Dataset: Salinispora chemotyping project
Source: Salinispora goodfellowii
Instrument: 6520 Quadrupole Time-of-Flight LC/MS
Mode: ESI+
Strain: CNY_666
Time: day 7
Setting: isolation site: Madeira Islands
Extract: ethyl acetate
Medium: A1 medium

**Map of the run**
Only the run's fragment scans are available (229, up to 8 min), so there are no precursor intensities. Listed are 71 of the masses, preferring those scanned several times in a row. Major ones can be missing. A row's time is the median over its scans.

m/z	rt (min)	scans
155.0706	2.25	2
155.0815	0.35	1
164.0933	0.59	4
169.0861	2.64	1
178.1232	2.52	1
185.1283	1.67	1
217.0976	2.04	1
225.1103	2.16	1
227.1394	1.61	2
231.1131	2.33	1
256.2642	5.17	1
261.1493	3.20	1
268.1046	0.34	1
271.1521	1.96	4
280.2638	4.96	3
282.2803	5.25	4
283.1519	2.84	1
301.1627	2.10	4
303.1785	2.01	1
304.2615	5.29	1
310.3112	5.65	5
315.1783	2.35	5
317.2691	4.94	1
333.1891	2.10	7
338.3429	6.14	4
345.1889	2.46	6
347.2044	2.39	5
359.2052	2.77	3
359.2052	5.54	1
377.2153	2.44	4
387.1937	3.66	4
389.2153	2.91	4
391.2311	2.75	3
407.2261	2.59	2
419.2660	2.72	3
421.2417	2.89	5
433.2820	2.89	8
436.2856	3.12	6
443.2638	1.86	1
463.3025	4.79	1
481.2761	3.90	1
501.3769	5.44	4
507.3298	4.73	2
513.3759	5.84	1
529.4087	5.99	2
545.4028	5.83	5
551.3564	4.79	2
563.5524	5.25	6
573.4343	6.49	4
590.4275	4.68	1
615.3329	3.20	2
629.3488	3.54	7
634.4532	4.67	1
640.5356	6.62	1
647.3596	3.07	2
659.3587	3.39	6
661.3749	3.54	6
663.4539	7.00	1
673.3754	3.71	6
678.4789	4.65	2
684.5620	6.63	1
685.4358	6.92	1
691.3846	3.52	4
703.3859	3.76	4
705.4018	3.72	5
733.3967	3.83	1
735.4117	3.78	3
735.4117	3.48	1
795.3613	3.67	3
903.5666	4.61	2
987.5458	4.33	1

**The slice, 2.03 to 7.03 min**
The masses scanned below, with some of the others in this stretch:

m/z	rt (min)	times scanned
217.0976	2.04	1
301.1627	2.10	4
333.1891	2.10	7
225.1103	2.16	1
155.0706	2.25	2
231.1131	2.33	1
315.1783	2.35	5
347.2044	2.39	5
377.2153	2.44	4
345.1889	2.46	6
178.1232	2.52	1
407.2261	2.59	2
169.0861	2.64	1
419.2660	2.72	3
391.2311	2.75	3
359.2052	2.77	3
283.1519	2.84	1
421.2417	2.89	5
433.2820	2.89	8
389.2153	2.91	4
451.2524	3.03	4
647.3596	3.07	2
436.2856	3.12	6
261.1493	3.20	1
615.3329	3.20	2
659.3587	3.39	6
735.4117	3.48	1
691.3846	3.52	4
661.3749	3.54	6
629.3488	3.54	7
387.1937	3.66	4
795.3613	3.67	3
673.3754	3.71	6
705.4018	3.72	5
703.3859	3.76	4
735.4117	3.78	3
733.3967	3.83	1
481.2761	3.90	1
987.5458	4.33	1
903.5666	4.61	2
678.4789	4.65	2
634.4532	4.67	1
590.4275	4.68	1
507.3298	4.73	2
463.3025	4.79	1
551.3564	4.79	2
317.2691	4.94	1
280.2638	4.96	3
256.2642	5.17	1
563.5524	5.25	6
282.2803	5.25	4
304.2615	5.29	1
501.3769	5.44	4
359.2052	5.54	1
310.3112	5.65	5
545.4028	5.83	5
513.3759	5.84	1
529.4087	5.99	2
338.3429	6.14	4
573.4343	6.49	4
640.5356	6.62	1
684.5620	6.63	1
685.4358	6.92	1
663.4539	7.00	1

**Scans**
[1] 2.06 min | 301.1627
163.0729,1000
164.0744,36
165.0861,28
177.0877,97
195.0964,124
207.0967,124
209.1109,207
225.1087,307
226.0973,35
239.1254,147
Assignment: C11H21N6O4+; most likely C11H20N6O4 as [M+H]+. No structure assigned. Confidence 0.94.
Chance of each structure:
- COCNc1nc(N(CO)COC)nc(N(CO)COC)n1 as [M+H-H2O]+ (0.18)
- COCNc1nc(NC(C)=O)nc(N(COC)COC)n1 as [M+H]+ (0.07)
- COCN(CO)c1nc(NCO)nc(N(COC)COC)n1 as [M+H-H2O]+ (0.06)
- COCNc1nc(N(C)COC)nc(N(C=O)COC)n1 as [M+H]+ (0.04)
- something else (0.65)
Peaks:
- 239.1254 C9H15N6O2+
- 225.1087 C8H13N6O2+
- 177.0877 C6H13N2O4+
- 163.0729 C6H7N6+

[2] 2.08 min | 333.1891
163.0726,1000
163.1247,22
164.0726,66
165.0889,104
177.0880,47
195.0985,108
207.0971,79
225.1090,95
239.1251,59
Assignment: C12H25N6O5+; most likely C12H24N6O5 as [M+H]+. No structure assigned. Confidence 0.97.
Chance of each structure for C12H24N6O5 [M+H]+:
- COCN(COC)c1nc(NCO)nc(N(COC)COC)n1 (0.47)
- COCNc1nc(N(CO)COC)nc(N(COC)COC)n1 (0.30)
- something else (0.23)
Peaks:
- 239.1251 C9H15N6O2+
- 207.0971 C7H15N2O5+
- 195.0985 C6H15N2O5+
- 165.0889 C6H9N6+
- 163.0726 C6H7N6+

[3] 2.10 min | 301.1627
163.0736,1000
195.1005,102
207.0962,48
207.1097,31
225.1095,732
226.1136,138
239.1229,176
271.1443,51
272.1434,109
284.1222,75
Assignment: C11H21N6O4+; most likely C11H20N6O4 as [M+H]+. No structure assigned. Confidence 0.89.
Chance of each structure:
- COCNc1nc(N(CO)COC)nc(N(CO)COC)n1 as [M+H-H2O]+ (0.18)
- COCNc1nc(NC(C)=O)nc(N(COC)COC)n1 as [M+H]+ (0.07)
- COCN(CO)c1nc(NCO)nc(N(COC)COC)n1 as [M+H-H2O]+ (0.06)
- COCNc1nc(N(C)COC)nc(N(C=O)COC)n1 as [M+H]+ (0.04)
- something else (0.65)
Peaks:
- 239.1229 C9H15N6O2+
- 225.1095 C8H13N6O2+
- 195.1005 C9H13N3O2+•

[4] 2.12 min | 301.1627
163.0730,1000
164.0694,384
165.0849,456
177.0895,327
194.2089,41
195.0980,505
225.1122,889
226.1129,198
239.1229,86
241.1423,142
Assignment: C11H21N6O4+; most likely C11H20N6O4 as [M+H]+. No structure assigned. Confidence 0.90.
Chance of each structure:
- COCNc1nc(N(CO)COC)nc(N(CO)COC)n1 as [M+H-H2O]+ (0.18)
- COCNc1nc(NC(C)=O)nc(N(COC)COC)n1 as [M+H]+ (0.07)
- COCN(CO)c1nc(NCO)nc(N(COC)COC)n1 as [M+H-H2O]+ (0.06)
- COCNc1nc(N(C)COC)nc(N(C=O)COC)n1 as [M+H]+ (0.04)
- something else (0.65)
Peaks:
- 239.1229 C9H15N6O2+
- 195.0980 C7H11N6O+
- 177.0895 C9H11N3O+•
- 163.0730 C6H7N6+

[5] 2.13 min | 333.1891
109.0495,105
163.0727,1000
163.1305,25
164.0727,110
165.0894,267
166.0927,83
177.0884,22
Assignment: C12H25N6O5+; most likely C12H24N6O5 as [M+H]+. No structure assigned. A better scan would help confirm this. Confidence 0.91.
Chance of each structure for C12H24N6O5 [M+H]+:
- COCN(COC)c1nc(NCO)nc(N(COC)COC)n1 (0.42)
- COCNc1nc(N(CO)COC)nc(N(COC)COC)n1 (0.27)
- something else (0.31)
Peaks:
- 165.0894 C8H11N3O+•
- 163.0727 C6H7N6+

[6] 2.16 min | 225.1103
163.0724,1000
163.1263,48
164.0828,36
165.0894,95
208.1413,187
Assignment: Tentatively 2-[(2,6-diaminopurin-9-yl)methoxy]ethanol, Nc1nc(N)c2ncn(COCCO)c2n1 (C8H12N6O2, [M+H]+). A better scan would help confirm this. Confidence 0.63.
Chance of each structure for C8H12N6O2 [M+H]+:
- 2-[(2,6-diaminopurin-9-yl)methoxy]ethanol, Nc1nc(N)c2ncn(COCCO)c2n1 (0.63)
- something else (0.37)
Peaks:
- 163.0724 C6H7N6+

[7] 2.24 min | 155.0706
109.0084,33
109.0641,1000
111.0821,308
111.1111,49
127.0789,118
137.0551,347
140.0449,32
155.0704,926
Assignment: C8H11O3+; most likely C8H10O3 as [M+H]+. No structure assigned. Confidence 0.83.
Peaks:
- 155.0704 C8H11O3+ precursor
- 109.0641 C7H9O+

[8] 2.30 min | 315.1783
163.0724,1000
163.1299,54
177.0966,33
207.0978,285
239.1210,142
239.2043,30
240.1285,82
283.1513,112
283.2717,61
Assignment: Ion formula probably C12H23N6O4+. Another ion of the same compound would help confirm this. Confidence 0.60.
Peaks:
- 283.1513 C11H19N6O3+
- 163.0724 C6H7N6+

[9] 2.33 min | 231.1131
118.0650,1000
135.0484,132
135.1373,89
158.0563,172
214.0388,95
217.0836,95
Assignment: C13H15N2O2+; most likely C13H14N2O2 as [M+H]+. No structure assigned. Confidence 0.82.
Peaks:
- 118.0650 C8H8N+

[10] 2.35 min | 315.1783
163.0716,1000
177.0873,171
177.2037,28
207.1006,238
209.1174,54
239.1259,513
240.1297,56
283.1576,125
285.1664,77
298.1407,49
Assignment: Ion formula probably C12H23N6O4+. Another ion of the same compound would help confirm this. Confidence 0.55.
Peaks:
- 285.1664 C11H21N6O3+
- 207.1006 C10H13N3O2+•
- 177.0873 C6H13N2O4+

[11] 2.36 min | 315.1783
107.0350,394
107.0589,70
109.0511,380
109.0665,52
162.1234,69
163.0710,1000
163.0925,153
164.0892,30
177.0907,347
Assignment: Ion formula probably C12H23N6O4+. Another ion of the same compound would help confirm this. Confidence 0.59.
Peaks:
- 163.0710 C5H11N2O4+
- 162.1234 C6H16N3O2+
- 109.0511 C4H5N4+
- 107.0350 C4H3N4+

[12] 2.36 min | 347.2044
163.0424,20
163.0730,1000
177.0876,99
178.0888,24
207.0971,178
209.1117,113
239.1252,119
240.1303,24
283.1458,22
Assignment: Tentatively COCNc1nc(N(COC)COC)nc(N(COC)COC)n1 (C13H26N6O5, [M+H]+). Confidence 0.69. Class: Triazines.
Chance of each structure for C13H26N6O5 [M+H]+:
- COCNc1nc(N(COC)COC)nc(N(COC)COC)n1 (0.69)
- something else (0.31)
Peaks:
- 239.1252 C11H17N3O3+•
- 209.1117 C7H17N2O5+
- 207.0971 C7H15N2O5+
- 163.0730 C6H7N6+

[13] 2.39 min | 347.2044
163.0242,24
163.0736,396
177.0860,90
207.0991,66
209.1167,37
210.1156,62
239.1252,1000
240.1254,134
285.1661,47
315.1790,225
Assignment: Tentatively COCNc1nc(N(COC)COC)nc(N(COC)COC)n1 (C13H26N6O5, [M+H]+). Confidence 0.67. Class: Triazines.
Chance of each structure for C13H26N6O5 [M+H]+:
- COCNc1nc(N(COC)COC)nc(N(COC)COC)n1 (0.67)
- something else (0.33)
Peaks:
- 315.1790 C12H23N6O4+
- 285.1661 C11H21N6O3+
- 239.1252 C11H17N3O3+•
- 177.0860 C6H13N2O4+
- 163.0736 C8H9N3O+•

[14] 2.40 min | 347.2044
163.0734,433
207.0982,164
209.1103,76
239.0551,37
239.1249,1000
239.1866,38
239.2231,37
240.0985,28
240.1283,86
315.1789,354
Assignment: Tentatively COCNc1nc(N(COC)COC)nc(N(COC)COC)n1 (C13H26N6O5, [M+H]+). Confidence 0.66. Class: Triazines.
Chance of each structure for C13H26N6O5 [M+H]+:
- COCNc1nc(N(COC)COC)nc(N(COC)COC)n1 (0.66)
- something else (0.34)
Peaks:
- 315.1789 C12H23N6O4+
- 239.1249 C11H17N3O3+•
- 207.0982 C7H15N2O5+

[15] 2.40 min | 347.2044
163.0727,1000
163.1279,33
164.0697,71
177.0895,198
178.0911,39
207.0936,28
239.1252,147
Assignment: Tentatively COCNc1nc(N(COC)COC)nc(N(COC)COC)n1 (C13H26N6O5, [M+H]+). Confidence 0.68. Class: Triazines.
Chance of each structure for C13H26N6O5 [M+H]+:
- COCNc1nc(N(COC)COC)nc(N(COC)COC)n1 (0.68)
- something else (0.32)
Peaks:
- 239.1252 C11H17N3O3+•
- 164.0697 C9H10NO2+
- 163.0727 C6H7N6+

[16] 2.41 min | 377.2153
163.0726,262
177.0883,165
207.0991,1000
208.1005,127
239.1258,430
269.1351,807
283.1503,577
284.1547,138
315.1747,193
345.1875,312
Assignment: Likely COCN(CO)c1nc(N(COC)COC)nc(N(COC)COC)n1 (C14H28N6O6, [M+H]+). Confidence 0.78. Class: Organonitrogen compounds.
Chance of each structure for C14H28N6O6 [M+H]+:
- COCN(CO)c1nc(N(COC)COC)nc(N(COC)COC)n1 (0.78)
- COCN(COC)c1nc(N(COC)COC)nc(N(COC)OC)n1 (0.05)
- something else (0.17)
Peaks:
- 345.1875 C13H25N6O5+
- 315.1747 C12H23N6O4+
- 283.1503 C11H19N6O3+
- 269.1351 C12H19N3O4+•
- 207.0991 C8H11N6O+
- 177.0883 C7H9N6+
- 163.0726 C6H7N6+

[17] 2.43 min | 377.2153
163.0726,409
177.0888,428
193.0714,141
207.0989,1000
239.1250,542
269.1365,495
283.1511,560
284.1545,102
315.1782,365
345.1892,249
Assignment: Likely COCN(CO)c1nc(N(COC)COC)nc(N(COC)COC)n1 (C14H28N6O6, [M+H]+). Confidence 0.76. Class: Organonitrogen compounds.
Chance of each structure for C14H28N6O6 [M+H]+:
- COCN(CO)c1nc(N(COC)COC)nc(N(COC)COC)n1 (0.76)
- COCN(COC)c1nc(N(COC)COC)nc(N(COC)OC)n1 (0.05)
- something else (0.19)
Peaks:
- 345.1892 C13H25N6O5+
- 315.1782 C12H23N6O4+
- 283.1511 C11H19N6O3+
- 269.1365 C12H19N3O4+•
- 239.1250 C8H19N2O6+
- 207.0989 C8H11N6O+
- 177.0888 C7H9N6+
- 163.0726 C6H7N6+

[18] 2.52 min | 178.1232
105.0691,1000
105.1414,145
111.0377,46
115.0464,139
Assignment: Composition C11H16NO+; not identified further. Confidence 1.00. Class: Benzene and substituted derivatives.
Peaks:
- 105.0691 C8H9+

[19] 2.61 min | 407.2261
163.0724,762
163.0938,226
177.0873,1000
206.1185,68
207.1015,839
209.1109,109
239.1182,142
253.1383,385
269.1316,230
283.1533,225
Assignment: C15H31N6O7+; most likely C15H30N6O7 as [M+H]+. No structure assigned. Confidence 0.74.
Chance of each structure for C15H30N6O7 [M+H]+:
- COCOCN(COC)c1nc(N(CO)COC)nc(N(COC)COC)n1 (0.49)
- something else (0.51)
Peaks:
- 283.1533 C13H21N3O4+•
- 253.1383 C9H21N2O6+
- 206.1185 C12H16NO2+
- 163.0724 C6H7N6+

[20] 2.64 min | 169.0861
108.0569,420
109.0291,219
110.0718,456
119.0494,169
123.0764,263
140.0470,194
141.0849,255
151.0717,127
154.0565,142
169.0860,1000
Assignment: C9H13O3+; most likely C9H12O3 as [M+H]+. No structure assigned. Confidence 0.91.
Chance of each structure for C9H12O3 [M+H]+:
- 4-hydroxy-3-methoxy-2-prop-2-enylcyclopent-2-en-1-one, C=CCC1=C(OC)C(O)CC1=O (0.34)
- 6-methoxy-3-methylcyclohexa-1,5-diene-1-carboxylic acid, COC1=CCC(C)C=C1C(=O)O (0.06)
- Salinilactone F, CCCC(=O)C12CC1COC2=O (0.04)
- something else (0.56)
Peaks:
- 169.0860 C9H13O3+ precursor
- 140.0470 C7H8O3+•
- 119.0494 C8H7O+
- 109.0291 C6H5O2+
- 108.0569 C7H8O+•

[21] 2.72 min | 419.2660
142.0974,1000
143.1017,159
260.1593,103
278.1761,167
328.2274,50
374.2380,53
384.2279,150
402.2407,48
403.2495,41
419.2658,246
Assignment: C22H35N4O4+; most likely C22H34N4O4 as [M+H]+. No structure assigned. Confidence 0.72. Class: Carboxylic acids and derivatives.
Peaks:
- 419.2658 C22H35N4O4+ precursor
- 402.2407 C22H32N3O4+
- 384.2279 C22H30N3O3+
- 328.2274 C21H30NO2+
- 278.1761 C16H24NO3+
- 260.1593 C11H22N3O4+
- 142.0974 C6H12N3O+

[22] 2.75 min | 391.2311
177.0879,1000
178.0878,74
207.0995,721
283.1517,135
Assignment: Neutral formula C15H30N6O6 ([M+H]+); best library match Hexa(methoxymethyl)melamine, SMILES COCN(COC)c1nc(N(COC)COC)nc(N(COC)COC)n1. Belongs to Organic nitrogen compounds / Organonitrogen compounds.
Peaks:
- 283.1517 C13H21N3O4+•
- 207.0995 C8H11N6O+

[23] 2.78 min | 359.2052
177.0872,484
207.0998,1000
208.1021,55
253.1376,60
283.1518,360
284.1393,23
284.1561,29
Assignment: Composition C14H27N6O5+; not identified further. Confidence 0.97. Class: Organonitrogen compounds.
Peaks:
- 283.1518 C11H19N6O3+

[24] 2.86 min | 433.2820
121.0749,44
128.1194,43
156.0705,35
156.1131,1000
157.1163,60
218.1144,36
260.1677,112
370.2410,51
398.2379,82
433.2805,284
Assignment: Ion formula probably C23H37N4O4+. Confidence 0.66.
Peaks:
- 433.2805 C23H37N4O4+ precursor
- 156.1131 C7H14N3O+
- 121.0749 C7H9N2+

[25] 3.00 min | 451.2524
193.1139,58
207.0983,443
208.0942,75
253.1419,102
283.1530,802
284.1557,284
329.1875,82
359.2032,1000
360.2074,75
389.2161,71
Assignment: Ion formula probably C17H35N6O8+. Confidence 0.57.
Chance of each structure for C17H34N6O8 [M+H]+:
- COCOCN(COC)c1nc(N(COC)COC)nc(N(COC)COCOC)n1 (0.16)
- something else (0.84)
Peaks:
- 389.2161 C15H29N6O6+
- 359.2032 C14H27N6O5+

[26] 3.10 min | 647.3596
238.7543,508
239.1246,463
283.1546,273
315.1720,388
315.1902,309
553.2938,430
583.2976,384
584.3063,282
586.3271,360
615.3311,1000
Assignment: Ion formula probably C40H47N4O4+. A better scan would help confirm this. Confidence 0.88.
Chance of each structure for C40H46N4O4 [M+H]+:
- CCC12C=CCN3CCC4(c5ccccc5NC45OC4(CC)CC67CC(C(=O)OC)=C8Nc9ccccc9C8(CCN6C4C5C1)C7O)C32 (0.15)
- CCC12CC34CC(C(=O)OC)=C5Nc6ccccc6C56CCN3C1C1CC3(C(C)O)CCCN5CCC7(c8ccccc8N(C64)C17O2)C53 (in silico) (0.03)
- something else (0.82)
Peaks:
- 615.3311 C39H43N4O3+
- 584.3063 C39H40N2O3+•
- 583.2976 C39H39N2O3+
- 553.2938 C37H37N4O+
- 283.1546 C16H19N4O+
- 239.1246 C11H17N3O3+•

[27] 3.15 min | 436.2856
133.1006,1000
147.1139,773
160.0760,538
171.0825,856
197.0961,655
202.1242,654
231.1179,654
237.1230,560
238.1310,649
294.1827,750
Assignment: Ion formula probably C28H38NO3+.

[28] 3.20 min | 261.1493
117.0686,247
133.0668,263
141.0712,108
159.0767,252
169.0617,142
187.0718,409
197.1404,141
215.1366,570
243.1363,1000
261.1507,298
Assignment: C16H21O3+; most likely C16H20O3 as [M+H]+. No structure assigned. Much of the strong signal is not assigned to this ion.

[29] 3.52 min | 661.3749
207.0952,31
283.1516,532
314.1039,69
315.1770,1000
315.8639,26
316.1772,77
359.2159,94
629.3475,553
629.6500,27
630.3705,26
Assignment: Ion formula probably C40H53O8+. A better scan would help confirm this. Confidence 0.76.
Peaks:
- 629.3475 C39H49O7+
- 283.1516 C15H23O5+

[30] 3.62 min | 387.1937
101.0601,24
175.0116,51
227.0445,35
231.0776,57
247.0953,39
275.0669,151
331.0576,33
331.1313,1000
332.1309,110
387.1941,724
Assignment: Mass differences fit C4H8 to 331.1313. Ranked ion formulas (unconfirmed): C13H33N4O5P2+, score 0.12. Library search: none.

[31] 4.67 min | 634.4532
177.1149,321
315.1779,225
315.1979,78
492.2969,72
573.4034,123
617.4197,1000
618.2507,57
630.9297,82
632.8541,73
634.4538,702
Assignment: Ion formula probably C33H64NO10+. A better scan would help confirm this.

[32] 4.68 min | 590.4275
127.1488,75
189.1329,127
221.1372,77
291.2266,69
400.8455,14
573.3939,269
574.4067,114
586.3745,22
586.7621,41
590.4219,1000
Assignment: Ion formula probably C31H60NO9+. A better scan would help confirm this.

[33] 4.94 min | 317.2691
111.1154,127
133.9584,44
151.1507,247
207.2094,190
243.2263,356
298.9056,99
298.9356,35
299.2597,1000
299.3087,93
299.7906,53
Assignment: Tentatively the lipid MG 15:0 (C18H36O4, [M+H]+). Confidence 0.57.
Peaks:
- 299.2597 C18H35O3+
- 207.2094 C15H27+

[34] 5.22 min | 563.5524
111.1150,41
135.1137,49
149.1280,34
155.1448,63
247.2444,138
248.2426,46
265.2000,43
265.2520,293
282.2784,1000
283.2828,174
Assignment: Composition C36H71N2O2+; not identified further. A better scan would help confirm this. Confidence 0.95.
Peaks:
- 282.2784 C18H36NO+
- 265.2520 C18H33O+
- 135.1137 C5H15N2O2+

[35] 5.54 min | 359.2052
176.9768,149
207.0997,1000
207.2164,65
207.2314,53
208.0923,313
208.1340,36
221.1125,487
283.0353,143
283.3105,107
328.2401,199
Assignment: Composition C14H27N6O5+; not identified further. Confidence 0.95. Class: Organonitrogen compounds. A better scan would help confirm this.
Peaks:
- 221.1125 C8H17N2O5+
- 208.0923 C6H14N3O5+

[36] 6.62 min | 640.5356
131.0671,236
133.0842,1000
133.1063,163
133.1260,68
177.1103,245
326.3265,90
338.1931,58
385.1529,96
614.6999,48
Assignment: Ion formula probably C34H74NO9+. A better scan would help confirm this. Much of the strong signal is not assigned to this ion.

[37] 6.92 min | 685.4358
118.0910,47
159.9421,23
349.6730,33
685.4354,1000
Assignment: Composition C42H63NaO4P+; not identified further. Another ion of the same compound would help confirm this.

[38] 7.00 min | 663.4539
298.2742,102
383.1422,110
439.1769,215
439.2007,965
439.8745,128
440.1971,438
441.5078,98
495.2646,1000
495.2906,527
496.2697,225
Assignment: Composition C42H64O4P+; not identified further. Confidence 0.97.
Chance of each structure for C42H63O4P [M+H]+:
- Tris(2,4-di-tert-butylphenyl)phosphate, CC(C)(C)c1ccc(OP(=O)(Oc2ccc(C(C)(C)C)cc2C(C)(C)C)Oc2ccc(C(C)(C)C)cc2C(C)(C)C)c(C(C)(C)C)c1 (0.13)
- tris(2,6-ditert-butylphenyl) phosphate, CC(C)(C)c1cccc(C(C)(C)C)c1OP(=O)(Oc1c(C(C)(C)C)cccc1C(C)(C)C)Oc1c(C(C)(C)C)cccc1C(C)(C)C (0.04)
- something else (0.83)
Peaks:
- 495.2646 C30H40O4P+
- 439.2007 C26H32O4P+
- 383.1422 C22H24O4P+

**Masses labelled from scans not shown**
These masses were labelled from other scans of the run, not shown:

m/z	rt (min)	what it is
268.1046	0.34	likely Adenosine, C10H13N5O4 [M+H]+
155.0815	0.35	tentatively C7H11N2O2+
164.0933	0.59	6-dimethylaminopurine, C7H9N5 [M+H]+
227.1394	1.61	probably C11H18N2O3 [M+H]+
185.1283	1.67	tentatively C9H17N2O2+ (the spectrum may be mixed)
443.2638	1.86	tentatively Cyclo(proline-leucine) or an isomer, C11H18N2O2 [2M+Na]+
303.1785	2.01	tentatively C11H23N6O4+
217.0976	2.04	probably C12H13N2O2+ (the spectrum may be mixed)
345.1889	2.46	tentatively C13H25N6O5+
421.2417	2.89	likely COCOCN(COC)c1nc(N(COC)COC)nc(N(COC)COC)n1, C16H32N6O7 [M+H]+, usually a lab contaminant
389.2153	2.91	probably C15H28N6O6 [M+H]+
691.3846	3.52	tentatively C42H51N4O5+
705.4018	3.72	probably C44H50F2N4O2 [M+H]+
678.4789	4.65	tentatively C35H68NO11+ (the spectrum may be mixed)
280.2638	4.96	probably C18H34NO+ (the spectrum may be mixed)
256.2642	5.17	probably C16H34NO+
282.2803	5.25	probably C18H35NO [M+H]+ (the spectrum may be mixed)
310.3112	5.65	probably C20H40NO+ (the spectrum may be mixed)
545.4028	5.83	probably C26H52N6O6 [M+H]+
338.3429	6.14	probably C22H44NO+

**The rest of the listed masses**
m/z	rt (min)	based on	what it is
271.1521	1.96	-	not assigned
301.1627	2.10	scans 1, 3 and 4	probably C11H20N6O4 [M+H]+
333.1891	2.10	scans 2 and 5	probably C12H24N6O5 [M+H]+
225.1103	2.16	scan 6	tentatively 2-[(2,6-diaminopurin-9-yl)methoxy]ethanol, C8H12N6O2 [M+H]+
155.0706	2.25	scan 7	probably C8H10O3 [M+H]+
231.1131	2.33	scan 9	probably C13H14N2O2 [M+H]+
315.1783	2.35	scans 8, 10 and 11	tentatively C12H23N6O4+
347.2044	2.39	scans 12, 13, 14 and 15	tentatively COCNc1nc(N(COC)COC)nc(N(COC)COC)n1, C13H26N6O5 [M+H]+, usually a lab contaminant
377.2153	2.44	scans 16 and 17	likely COCN(CO)c1nc(N(COC)COC)nc(N(COC)COC)n1, C14H28N6O6 [M+H]+, usually a lab contaminant
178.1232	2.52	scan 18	C11H16NO+
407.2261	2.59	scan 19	probably C15H30N6O7 [M+H]+
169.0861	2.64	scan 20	probably C9H12O3 [M+H]+
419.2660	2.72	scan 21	probably C22H34N4O4 [M+H]+
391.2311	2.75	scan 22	putatively Hexa(methoxymethyl)melamine, C15H30N6O6 [M+H]+, usually a lab contaminant
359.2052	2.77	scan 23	C14H27N6O5+
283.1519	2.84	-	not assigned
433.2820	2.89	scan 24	tentatively C23H37N4O4+
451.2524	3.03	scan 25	tentatively C17H35N6O8+
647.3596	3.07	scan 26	tentatively C40H47N4O4+
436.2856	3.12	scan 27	tentatively C28H38NO3+
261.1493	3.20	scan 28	probably C16H20O3 [M+H]+ (the spectrum may be mixed)
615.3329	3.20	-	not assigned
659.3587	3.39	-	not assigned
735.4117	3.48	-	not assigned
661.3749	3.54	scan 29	tentatively C40H53O8+
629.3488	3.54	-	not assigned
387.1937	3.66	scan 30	not assigned
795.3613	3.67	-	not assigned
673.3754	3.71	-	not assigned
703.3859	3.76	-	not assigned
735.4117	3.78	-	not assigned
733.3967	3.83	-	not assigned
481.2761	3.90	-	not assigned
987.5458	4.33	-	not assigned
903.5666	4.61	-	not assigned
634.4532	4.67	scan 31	tentatively C33H64NO10+
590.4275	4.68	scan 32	tentatively C31H60NO9+
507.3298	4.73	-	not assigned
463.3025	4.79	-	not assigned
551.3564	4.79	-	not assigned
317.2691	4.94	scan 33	tentatively MG 15:0, C18H36O4 [M+H]+
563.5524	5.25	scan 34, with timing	probably [2M+H]+ of the molecule that gives 282.2803 (C18H35NO)
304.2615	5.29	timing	probably [M+Na]+ of the molecule that gives 282.2803 (C18H35NO)
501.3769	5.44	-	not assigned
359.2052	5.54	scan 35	probably C14H27N6O5+
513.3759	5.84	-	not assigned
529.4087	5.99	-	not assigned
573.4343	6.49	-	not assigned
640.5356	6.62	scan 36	tentatively C34H74NO9+ (the spectrum may be mixed)
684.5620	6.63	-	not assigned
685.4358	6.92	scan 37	probably C42H63NaO4P+
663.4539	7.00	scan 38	C42H64O4P+

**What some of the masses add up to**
- At 5.25 min, 3 masses probably come from one molecule, C18H35NO: 282.2803 [M+H]+, 304.2615 [M+Na]+ and 563.5524 [2M+H]+.